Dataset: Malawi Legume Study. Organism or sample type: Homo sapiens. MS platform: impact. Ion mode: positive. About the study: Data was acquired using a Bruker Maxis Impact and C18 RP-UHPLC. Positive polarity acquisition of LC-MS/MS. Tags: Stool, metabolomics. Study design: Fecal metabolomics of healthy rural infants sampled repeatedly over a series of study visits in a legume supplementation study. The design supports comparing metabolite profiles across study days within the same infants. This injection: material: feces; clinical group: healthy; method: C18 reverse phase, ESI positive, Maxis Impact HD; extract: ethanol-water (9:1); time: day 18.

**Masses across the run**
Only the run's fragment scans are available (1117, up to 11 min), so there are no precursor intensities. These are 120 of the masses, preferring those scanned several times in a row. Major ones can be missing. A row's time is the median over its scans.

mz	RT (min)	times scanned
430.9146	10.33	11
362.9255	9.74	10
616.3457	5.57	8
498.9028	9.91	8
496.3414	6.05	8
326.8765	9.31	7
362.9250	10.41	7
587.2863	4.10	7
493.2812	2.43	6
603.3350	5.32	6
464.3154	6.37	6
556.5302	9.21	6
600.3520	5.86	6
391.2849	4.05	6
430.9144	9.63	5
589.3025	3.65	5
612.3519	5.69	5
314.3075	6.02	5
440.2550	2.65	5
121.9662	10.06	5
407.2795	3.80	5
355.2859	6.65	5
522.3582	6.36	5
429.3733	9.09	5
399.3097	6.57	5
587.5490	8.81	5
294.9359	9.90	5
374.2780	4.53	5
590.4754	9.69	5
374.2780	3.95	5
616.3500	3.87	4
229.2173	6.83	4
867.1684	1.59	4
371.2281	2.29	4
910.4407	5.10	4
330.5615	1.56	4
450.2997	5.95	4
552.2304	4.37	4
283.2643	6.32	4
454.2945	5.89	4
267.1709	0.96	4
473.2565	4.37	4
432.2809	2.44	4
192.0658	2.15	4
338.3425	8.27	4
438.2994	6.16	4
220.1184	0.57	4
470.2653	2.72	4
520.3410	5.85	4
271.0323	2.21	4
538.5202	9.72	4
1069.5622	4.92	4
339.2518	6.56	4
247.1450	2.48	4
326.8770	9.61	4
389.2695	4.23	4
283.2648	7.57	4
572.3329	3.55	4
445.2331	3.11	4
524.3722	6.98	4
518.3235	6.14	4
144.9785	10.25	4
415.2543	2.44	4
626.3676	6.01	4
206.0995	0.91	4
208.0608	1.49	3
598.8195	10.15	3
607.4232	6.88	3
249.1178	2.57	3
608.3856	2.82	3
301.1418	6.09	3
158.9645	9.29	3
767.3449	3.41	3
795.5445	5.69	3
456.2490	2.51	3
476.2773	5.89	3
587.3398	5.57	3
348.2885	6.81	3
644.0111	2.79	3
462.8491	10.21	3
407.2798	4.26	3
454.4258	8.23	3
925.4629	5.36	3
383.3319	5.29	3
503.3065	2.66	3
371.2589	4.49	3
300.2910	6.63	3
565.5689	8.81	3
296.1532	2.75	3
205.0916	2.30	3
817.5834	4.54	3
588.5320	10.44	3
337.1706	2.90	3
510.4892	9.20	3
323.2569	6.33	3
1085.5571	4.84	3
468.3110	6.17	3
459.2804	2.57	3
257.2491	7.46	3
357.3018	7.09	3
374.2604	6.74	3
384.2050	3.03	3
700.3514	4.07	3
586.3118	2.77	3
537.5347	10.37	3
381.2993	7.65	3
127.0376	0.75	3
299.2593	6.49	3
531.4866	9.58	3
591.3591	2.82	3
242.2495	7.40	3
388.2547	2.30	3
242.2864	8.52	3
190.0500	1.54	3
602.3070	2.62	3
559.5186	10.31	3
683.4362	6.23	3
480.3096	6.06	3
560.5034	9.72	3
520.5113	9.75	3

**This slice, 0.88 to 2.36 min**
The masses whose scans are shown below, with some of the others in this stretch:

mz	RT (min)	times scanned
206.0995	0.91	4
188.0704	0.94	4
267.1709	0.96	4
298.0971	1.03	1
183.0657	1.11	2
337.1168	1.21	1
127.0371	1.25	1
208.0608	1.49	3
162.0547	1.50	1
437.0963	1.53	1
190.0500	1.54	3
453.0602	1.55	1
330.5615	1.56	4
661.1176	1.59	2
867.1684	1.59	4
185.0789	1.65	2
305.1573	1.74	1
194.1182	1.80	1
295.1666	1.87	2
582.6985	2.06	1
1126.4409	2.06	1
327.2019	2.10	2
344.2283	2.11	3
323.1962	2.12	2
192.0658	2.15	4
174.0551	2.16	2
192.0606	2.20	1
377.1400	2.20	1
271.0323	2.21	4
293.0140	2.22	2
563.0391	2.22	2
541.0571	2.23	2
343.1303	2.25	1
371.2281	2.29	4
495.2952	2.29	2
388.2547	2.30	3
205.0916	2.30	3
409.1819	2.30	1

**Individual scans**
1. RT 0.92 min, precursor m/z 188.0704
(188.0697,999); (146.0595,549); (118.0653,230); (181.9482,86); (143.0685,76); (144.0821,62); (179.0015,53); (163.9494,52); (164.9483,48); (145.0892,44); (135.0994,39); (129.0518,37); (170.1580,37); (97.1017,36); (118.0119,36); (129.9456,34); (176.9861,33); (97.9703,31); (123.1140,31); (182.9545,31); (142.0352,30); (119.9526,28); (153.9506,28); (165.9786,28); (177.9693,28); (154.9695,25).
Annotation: Ion formula C11H10NO2+; adduct and structure open.
Annotated peaks:
188.0697 C11H10NO2+ (precursor)
146.0595 C9H8NO+ (C2H2O lost)
144.0821 C10H10N+ (CO2 lost)
118.0653 C8H8N+ (C3H2O2 lost)

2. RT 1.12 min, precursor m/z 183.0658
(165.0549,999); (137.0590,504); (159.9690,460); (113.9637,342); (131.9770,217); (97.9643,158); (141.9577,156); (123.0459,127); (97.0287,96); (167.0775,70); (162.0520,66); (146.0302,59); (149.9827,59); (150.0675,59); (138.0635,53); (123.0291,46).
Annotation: Ion formula C9H11O4+; adduct and structure open.
Annotated peaks:
165.0549 C9H9O3+ (H2O lost)
137.0590 C8H9O2+ (CH2O2 lost)
97.0287 C5H5O2+ (C4H6O2 lost)
Chance of each structure for C9H10O4 [M+H]+:
3,5-Dihydroxyphenylpropionoic acid, O=C(O)CCc1cc(O)cc(O)c1 39%
Dihydrocaffeic acid, O=C(O)CCc1ccc(O)c(O)c1 13%
none of these 48%

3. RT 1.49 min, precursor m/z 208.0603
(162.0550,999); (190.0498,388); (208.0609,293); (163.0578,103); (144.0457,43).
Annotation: C10H10NO4+; most likely C10H9NO4 as [M+H]+. No structure assigned.
Annotated peaks:
208.0609 C10H10NO4+ (precursor)
190.0498 C10H8NO3+ (H2O lost)
162.0550 C9H8NO2+ (CH2O2 lost)
144.0457 C9H6NO+ (CH2O2 + H2O lost)
Chance of each structure for C10H9NO4 [M+H]+:
2-(6-hydroxy-2-oxo-1,3-dihydroindol-3-yl)acetic acid, O=C(O)CC1C(=O)Nc2cc(O)ccc21 8%
2-(7-hydroxy-2-oxo-1,3-dihydroindol-3-yl)acetic acid, O=C(O)CC1C(=O)Nc2c(O)cccc21 7%
2-(5-hydroxy-2-oxo-1,3-dihydroindol-3-yl)acetic acid, O=C(O)CC1C(=O)Nc2ccc(O)cc21 (in silico) 5%
none of these 80%

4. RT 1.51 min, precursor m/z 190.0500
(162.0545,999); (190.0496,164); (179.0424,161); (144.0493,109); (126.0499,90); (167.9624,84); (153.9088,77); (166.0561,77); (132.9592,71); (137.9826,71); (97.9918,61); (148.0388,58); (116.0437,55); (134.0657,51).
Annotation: Elutes with scan 3, and together they fit one molecule, C10H9NO4, as [M+H]+ there and [M+H-H2O]+ here. That would make the ion C10H8NO3+.
Annotated peaks:
190.0496 C10H8NO3+ (precursor)
162.0545 C9H8NO2+ (CO lost)
148.0388 C8H6NO2+ (C2H2O lost)
Chance of each structure for C10H7NO3 [M+H]+:
Kynurenic acid, O=C(O)c1cc(=O)c2ccccc2[nH]1 33%
8-hydroxy-2-quinolinecarboxylic acid, O=C(O)c1ccc2cccc(O)c2n1 6%
none of these 61%

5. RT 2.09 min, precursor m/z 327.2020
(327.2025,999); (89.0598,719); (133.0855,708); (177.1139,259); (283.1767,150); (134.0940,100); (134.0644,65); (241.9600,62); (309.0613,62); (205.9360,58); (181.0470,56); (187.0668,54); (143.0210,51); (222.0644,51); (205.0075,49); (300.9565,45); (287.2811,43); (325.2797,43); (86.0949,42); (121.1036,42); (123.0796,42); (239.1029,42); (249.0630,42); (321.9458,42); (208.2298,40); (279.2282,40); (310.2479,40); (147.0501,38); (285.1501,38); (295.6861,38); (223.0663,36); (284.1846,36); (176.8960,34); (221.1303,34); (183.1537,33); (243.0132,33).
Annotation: Tentatively heptaethylene glycol, OCCOCCOCCOCCOCCOCCOCCO (C14H30O8, [M+H]+).
Annotated peaks:
327.2025 C14H31O8+ (precursor)
283.1767 C12H27O7+ (C2H4O lost)
133.0855 C6H13O3+
123.0796 C8H11O+
89.0598 C4H9O2+
Chance of each structure for C14H30O8 [M+H]+:
heptaethylene glycol, OCCOCCOCCOCCOCCOCCOCCO 56%
none of these 44%

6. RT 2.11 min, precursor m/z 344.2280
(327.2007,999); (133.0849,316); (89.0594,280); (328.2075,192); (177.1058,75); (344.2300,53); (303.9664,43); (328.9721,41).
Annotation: Comes out with scan 5, and together they fit one molecule, C14H30O8, as [M+H]+ there and [M+NH4]+ here. Likely heptaethylene glycol, OCCOCCOCCOCCOCCOCCOCCO (C14H30O8, [M+NH4]+). A better scan would help confirm this.
Annotated peaks:
344.2300 C14H34NO8+ (precursor)
327.2007 C14H31O8+ (NH3 lost)
133.0849 C6H13O3+ (*CCOCCOCCO)
89.0594 C4H9O2+ (*CCOCCO)
Chance of each structure for C14H30O8 [M+NH4]+:
heptaethylene glycol, OCCOCCOCCOCCOCCOCCOCCO 88%
none of these 12%

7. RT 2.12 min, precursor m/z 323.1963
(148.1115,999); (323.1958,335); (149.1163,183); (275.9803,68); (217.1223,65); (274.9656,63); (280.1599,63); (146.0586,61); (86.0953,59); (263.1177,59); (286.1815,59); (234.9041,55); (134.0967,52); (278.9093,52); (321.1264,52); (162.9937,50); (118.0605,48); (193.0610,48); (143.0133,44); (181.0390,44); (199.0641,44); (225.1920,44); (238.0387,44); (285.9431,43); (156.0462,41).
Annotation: Best ion formula, uncertain: C17H27N2O4+.
Annotated peaks:
323.1958 C17H27N2O4+ (precursor)
217.1223 C14H17O2+
193.0610 C9H9N2O3+
148.1115 C10H14N+
134.0967 C9H12N+
86.0953 C5H12N+

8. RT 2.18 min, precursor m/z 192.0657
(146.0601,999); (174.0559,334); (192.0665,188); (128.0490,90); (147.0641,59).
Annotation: Likely (2-oxo-2,3-dihydro-1H-indol-3-yl)acetic acid, O=C(O)CC1C(O)=Nc2ccccc21 (C10H9NO3, [M+H]+).
Annotated peaks:
192.0665 C10H10NO3+ (precursor)
174.0559 C10H8NO2+ (H2O lost)
146.0601 C9H8NO+ (CH2O2 lost)
128.0490 C9H6N+ (CH2O2 + H2O lost)
Chance of each structure for C10H9NO3 [M+H]+:
(2-oxo-2,3-dihydro-1H-indol-3-yl)acetic acid, O=C(O)CC1C(O)=Nc2ccccc21 78%
4-hydroxy-1,2-dihydroquinoline-2-carboxylic acid, O=C(O)C1C=C(O)c2ccccc2N1 3%
none of these 19%

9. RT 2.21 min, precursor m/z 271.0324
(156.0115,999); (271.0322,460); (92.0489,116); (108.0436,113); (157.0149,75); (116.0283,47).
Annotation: sulfamethizole, C9H10N4O2S2, [M+H]+, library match (level 2). SMILES c1cc(N)ccc1S(=O)(=O)Nc1nnc(C)s1 Regioisomers cannot be ruled out by MS2.
Annotated peaks:
271.0322 C9H11N4O2S2+ (precursor)
156.0115 C6H6NO2S+ (*S(=O)(=O)c1ccc(N)cc1)
116.0283 C3H6N3S+
108.0436 C6H6NO+
92.0489 C6H6N+ (*c1ccc(N)cc1)

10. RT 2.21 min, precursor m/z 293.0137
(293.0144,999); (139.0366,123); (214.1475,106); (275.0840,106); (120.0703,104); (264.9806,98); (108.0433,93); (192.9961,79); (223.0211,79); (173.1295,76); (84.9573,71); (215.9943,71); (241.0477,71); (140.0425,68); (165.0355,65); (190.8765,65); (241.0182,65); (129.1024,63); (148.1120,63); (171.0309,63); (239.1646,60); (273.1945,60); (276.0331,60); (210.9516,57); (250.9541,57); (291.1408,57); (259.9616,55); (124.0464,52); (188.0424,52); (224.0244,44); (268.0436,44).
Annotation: Elutes with scan 9, and together they fit one molecule, C9H10N4O2S2, as [M+H]+ there and [M+Na]+ here. The ion is then C9H10N4NaO2S2+.

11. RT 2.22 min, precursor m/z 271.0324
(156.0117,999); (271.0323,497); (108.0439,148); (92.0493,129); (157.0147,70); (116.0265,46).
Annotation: sulfamethizole, C9H10N4O2S2, [M+H]+, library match (level 2). SMILES c1cc(S(=O)(=O)Nc2nnc(C)s2)ccc1N No standard was run, so an isomer is possible.
Annotated peaks:
271.0323 C9H11N4O2S2+ (precursor)
156.0117 C6H6NO2S+ (*S(=O)(=O)c1ccc(N)cc1)
116.0265 C3H6N3S+
108.0439 C6H6NO+
92.0493 C6H6N+ (*c1ccc(N)cc1)

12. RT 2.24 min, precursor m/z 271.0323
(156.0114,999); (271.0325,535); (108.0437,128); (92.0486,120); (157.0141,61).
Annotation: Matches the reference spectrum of sulfamethizole. Formula C9H10N4O2S2, ion [M+H]+, structure Cc1nnc(NS(=O)(=O)c2ccc(N)cc2)s1. A positional isomer or stereoisomer could give the same spectrum.
Annotated peaks:
271.0325 C9H11N4O2S2+ (precursor)
156.0114 C6H6NO2S+ (*S(=O)(=O)c1ccc(N)cc1)
108.0437 C6H6NO+
92.0486 C6H6N+ (*c1ccc(N)cc1)

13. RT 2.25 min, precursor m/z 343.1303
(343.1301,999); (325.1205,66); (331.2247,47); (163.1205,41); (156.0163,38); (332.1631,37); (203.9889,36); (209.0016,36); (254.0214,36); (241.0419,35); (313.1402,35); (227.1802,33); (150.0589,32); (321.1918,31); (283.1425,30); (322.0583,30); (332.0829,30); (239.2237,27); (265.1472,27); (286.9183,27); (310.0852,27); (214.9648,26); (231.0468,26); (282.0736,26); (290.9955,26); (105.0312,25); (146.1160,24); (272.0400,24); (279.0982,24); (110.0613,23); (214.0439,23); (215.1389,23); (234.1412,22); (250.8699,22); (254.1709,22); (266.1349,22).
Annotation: Best ion formula, uncertain: C18H19N2O5+. A better scan would help confirm this.

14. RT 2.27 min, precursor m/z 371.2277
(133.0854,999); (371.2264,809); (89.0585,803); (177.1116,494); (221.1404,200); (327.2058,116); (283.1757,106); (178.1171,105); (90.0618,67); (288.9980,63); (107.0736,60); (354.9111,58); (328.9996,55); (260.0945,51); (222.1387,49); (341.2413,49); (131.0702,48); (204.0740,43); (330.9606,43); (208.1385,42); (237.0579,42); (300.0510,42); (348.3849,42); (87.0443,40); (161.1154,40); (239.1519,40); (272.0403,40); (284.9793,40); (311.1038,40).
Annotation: Likely Octaethylene glycol, OCCOCCOCCOCCOCCOCCOCCOCCO (C16H34O9, [M+H]+). Likely class: Organooxygen compounds. A better scan would help confirm this.
Annotated peaks:
371.2264 C16H35O9+ (precursor)
283.1757 C12H27O7+ (*OCCOCCOCCOCCOCCOCCO)
177.1116 C8H17O4+ (*CCOCCOCCOCCO)
133.0854 C6H13O3+ (*CCOCCOCCO)
131.0702 C6H11O3+
89.0585 C4H9O2+ (*CCOCCO)
87.0443 C4H7O2+
Chance of each structure for C16H34O9 [M+H]+:
Octaethylene glycol, OCCOCCOCCOCCOCCOCCOCCOCCO 86%
none of these 14%

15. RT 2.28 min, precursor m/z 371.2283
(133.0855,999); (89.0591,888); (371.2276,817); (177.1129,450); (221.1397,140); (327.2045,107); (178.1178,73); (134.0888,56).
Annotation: Ion formula C16H35O9+; adduct and structure open. Likely class: Organooxygen compounds.
Annotated peaks:
371.2276 C16H35O9+ (precursor)
221.1397 C10H21O5+
177.1129 C8H17O4+
133.0855 C6H13O3+
89.0591 C4H9O2+

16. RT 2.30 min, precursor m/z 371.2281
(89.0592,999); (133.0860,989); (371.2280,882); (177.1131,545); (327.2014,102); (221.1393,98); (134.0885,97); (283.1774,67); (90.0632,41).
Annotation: Ion formula C16H35O9+; adduct and structure open.
Annotated peaks:
371.2280 C16H35O9+ (precursor)
327.2014 C14H31O8+ (C2H4O lost)
283.1774 C12H27O7+ (C4H8O2 lost)
221.1393 C10H21O5+
177.1131 C8H17O4+
133.0860 C6H13O3+
89.0592 C4H9O2+

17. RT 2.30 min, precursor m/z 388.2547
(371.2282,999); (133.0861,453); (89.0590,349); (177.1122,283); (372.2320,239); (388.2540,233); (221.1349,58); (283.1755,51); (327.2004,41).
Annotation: Elutes with scan 14, and together they fit one molecule, C16H34O9, as [M+H]+ there and [M+NH4]+ here. [M+NH4]+ of C16H34O9: Octaethylene glycol, OCCOCCOCCOCCOCCOCCOCCOCCO. Likely class: Organooxygen compounds.
Annotated peaks:
388.2540 C16H38NO9+ (precursor)
371.2282 C16H35O9+ (NH3 lost)
327.2004 C14H31O8+ (*OCCOCCOCCOCCOCCOCCOCCO)
283.1755 C12H27O7+ (*OCCOCCOCCOCCOCCOCCO)
177.1122 C8H17O4+ (*CCOCCOCCOCCO)
133.0861 C6H13O3+ (*CCOCCOCCO)
89.0590 C4H9O2+ (*CCOCCO)
Chance of each structure for C16H34O9 [M+NH4]+:
Octaethylene glycol, OCCOCCOCCOCCOCCOCCOCCOCCO 91%
none of these 9%

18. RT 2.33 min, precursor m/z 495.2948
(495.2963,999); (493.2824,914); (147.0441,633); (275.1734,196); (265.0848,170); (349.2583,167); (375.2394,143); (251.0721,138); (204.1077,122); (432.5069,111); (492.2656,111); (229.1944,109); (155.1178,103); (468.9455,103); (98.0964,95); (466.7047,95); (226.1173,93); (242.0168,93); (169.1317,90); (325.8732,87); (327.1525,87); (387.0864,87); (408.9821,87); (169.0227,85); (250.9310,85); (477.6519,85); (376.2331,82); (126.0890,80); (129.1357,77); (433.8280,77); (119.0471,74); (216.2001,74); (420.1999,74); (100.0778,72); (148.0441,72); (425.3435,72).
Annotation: C28H39N4O4+; most likely C28H38N4O4 as [M+H]+. No structure assigned. A better scan would help confirm this.
Annotated peaks:
495.2963 C28H39N4O4+ (precursor)
375.2394 C20H31N4O3+
349.2583 C19H33N4O2+
251.0721 C16H11O3+
229.1944 C17H25+
226.1173 C10H16N3O3+
155.1178 C8H15N2O+
147.0441 C9H7O2+
98.0964 C6H12N+
Chance of each structure for C28H38N4O4 [M+H]+:
O=C1CC2NCCCNCCCCN(CCCN1)C(=O)CCc1ccc(O)c(c1)Oc1ccc2cc1 (in silico) 11%
none of these 89%

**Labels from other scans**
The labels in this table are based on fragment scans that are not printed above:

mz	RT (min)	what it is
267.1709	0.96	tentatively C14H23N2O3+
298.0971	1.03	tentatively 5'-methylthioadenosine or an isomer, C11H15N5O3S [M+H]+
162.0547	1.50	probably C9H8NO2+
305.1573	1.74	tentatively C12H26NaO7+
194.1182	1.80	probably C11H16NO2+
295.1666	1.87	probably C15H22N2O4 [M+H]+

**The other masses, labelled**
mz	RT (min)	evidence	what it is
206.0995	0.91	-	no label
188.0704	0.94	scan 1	C11H10NO2+
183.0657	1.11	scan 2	C9H11O4+
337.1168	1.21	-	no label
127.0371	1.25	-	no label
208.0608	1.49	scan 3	probably C10H9NO4 [M+H]+
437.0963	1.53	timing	probably [2M+Na]+ of the molecule that gives 208.0608 (C10H9NO4)
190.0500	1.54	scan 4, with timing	probably [M+H-H2O]+ of the molecule that gives 208.0608 (C10H9NO4)
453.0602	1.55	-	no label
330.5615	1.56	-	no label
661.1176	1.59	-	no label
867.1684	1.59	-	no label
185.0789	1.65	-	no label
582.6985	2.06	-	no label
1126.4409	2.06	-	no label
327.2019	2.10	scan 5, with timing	probably [M+H]+ of the molecule that gives 344.2283 (likely heptaethylene glycol), usually a lab contaminant
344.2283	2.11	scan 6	likely heptaethylene glycol, C14H30O8 [M+NH4]+, usually a lab contaminant
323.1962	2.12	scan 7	tentatively C17H27N2O4+
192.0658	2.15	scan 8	likely (2-oxo-2,3-dihydro-1H-indol-3-yl)acetic acid, C10H9NO3 [M+H]+
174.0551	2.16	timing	probably [M+H-H2O]+ of the molecule that gives 192.0658 (likely (2-oxo-2,3-dihydro-1H-indol-3-yl)acetic acid)
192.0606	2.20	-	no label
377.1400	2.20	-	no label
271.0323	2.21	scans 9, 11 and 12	putatively sulfamethizole, C9H10N4O2S2 [M+H]+, often an added standard
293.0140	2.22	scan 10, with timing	probably [M+Na]+ of the molecule that gives 271.0323 (putatively sulfamethizole), often an added standard
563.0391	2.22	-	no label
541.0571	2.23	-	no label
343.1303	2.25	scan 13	tentatively C18H19N2O5+
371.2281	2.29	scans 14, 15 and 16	likely Octaethylene glycol, C16H34O9 [M+H]+, usually a lab contaminant
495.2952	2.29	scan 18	probably C28H38N4O4 [M+H]+
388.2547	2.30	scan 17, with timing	probably [M+NH4]+ of the molecule that gives 371.2281 (likely Octaethylene glycol), usually a lab contaminant
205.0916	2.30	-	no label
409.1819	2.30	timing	probably [M+K]+ of the molecule that gives 371.2281 (likely Octaethylene glycol), usually a lab contaminant

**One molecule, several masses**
- At 1.49 min, 3 masses probably come from one molecule, C10H9NO4: 208.0608 [M+H]+, 190.0500 [M+H-H2O]+ and 437.0963 [2M+Na]+.
- At 2.11 min, 2 masses probably come from one molecule, likely heptaethylene glycol (C14H30O8), usually a lab contaminant: 344.2283 [M+NH4]+ and 327.2019 [M+H]+.
- At 2.15 min, 2 masses probably come from one molecule, likely (2-oxo-2,3-dihydro-1H-indol-3-yl)acetic acid (C10H9NO3): 192.0658 [M+H]+ and 174.0551 [M+H-H2O]+.
- At 2.21 min, 2 masses probably come from one molecule, putatively sulfamethizole (C9H10N4O2S2), often an added standard: 271.0323 [M+H]+ and 293.0140 [M+Na]+.
- At 2.29 min, 3 masses probably come from one molecule, likely Octaethylene glycol (C16H34O9), usually a lab contaminant: 371.2281 [M+H]+, 388.2547 [M+NH4]+ and 409.1819 [M+K]+.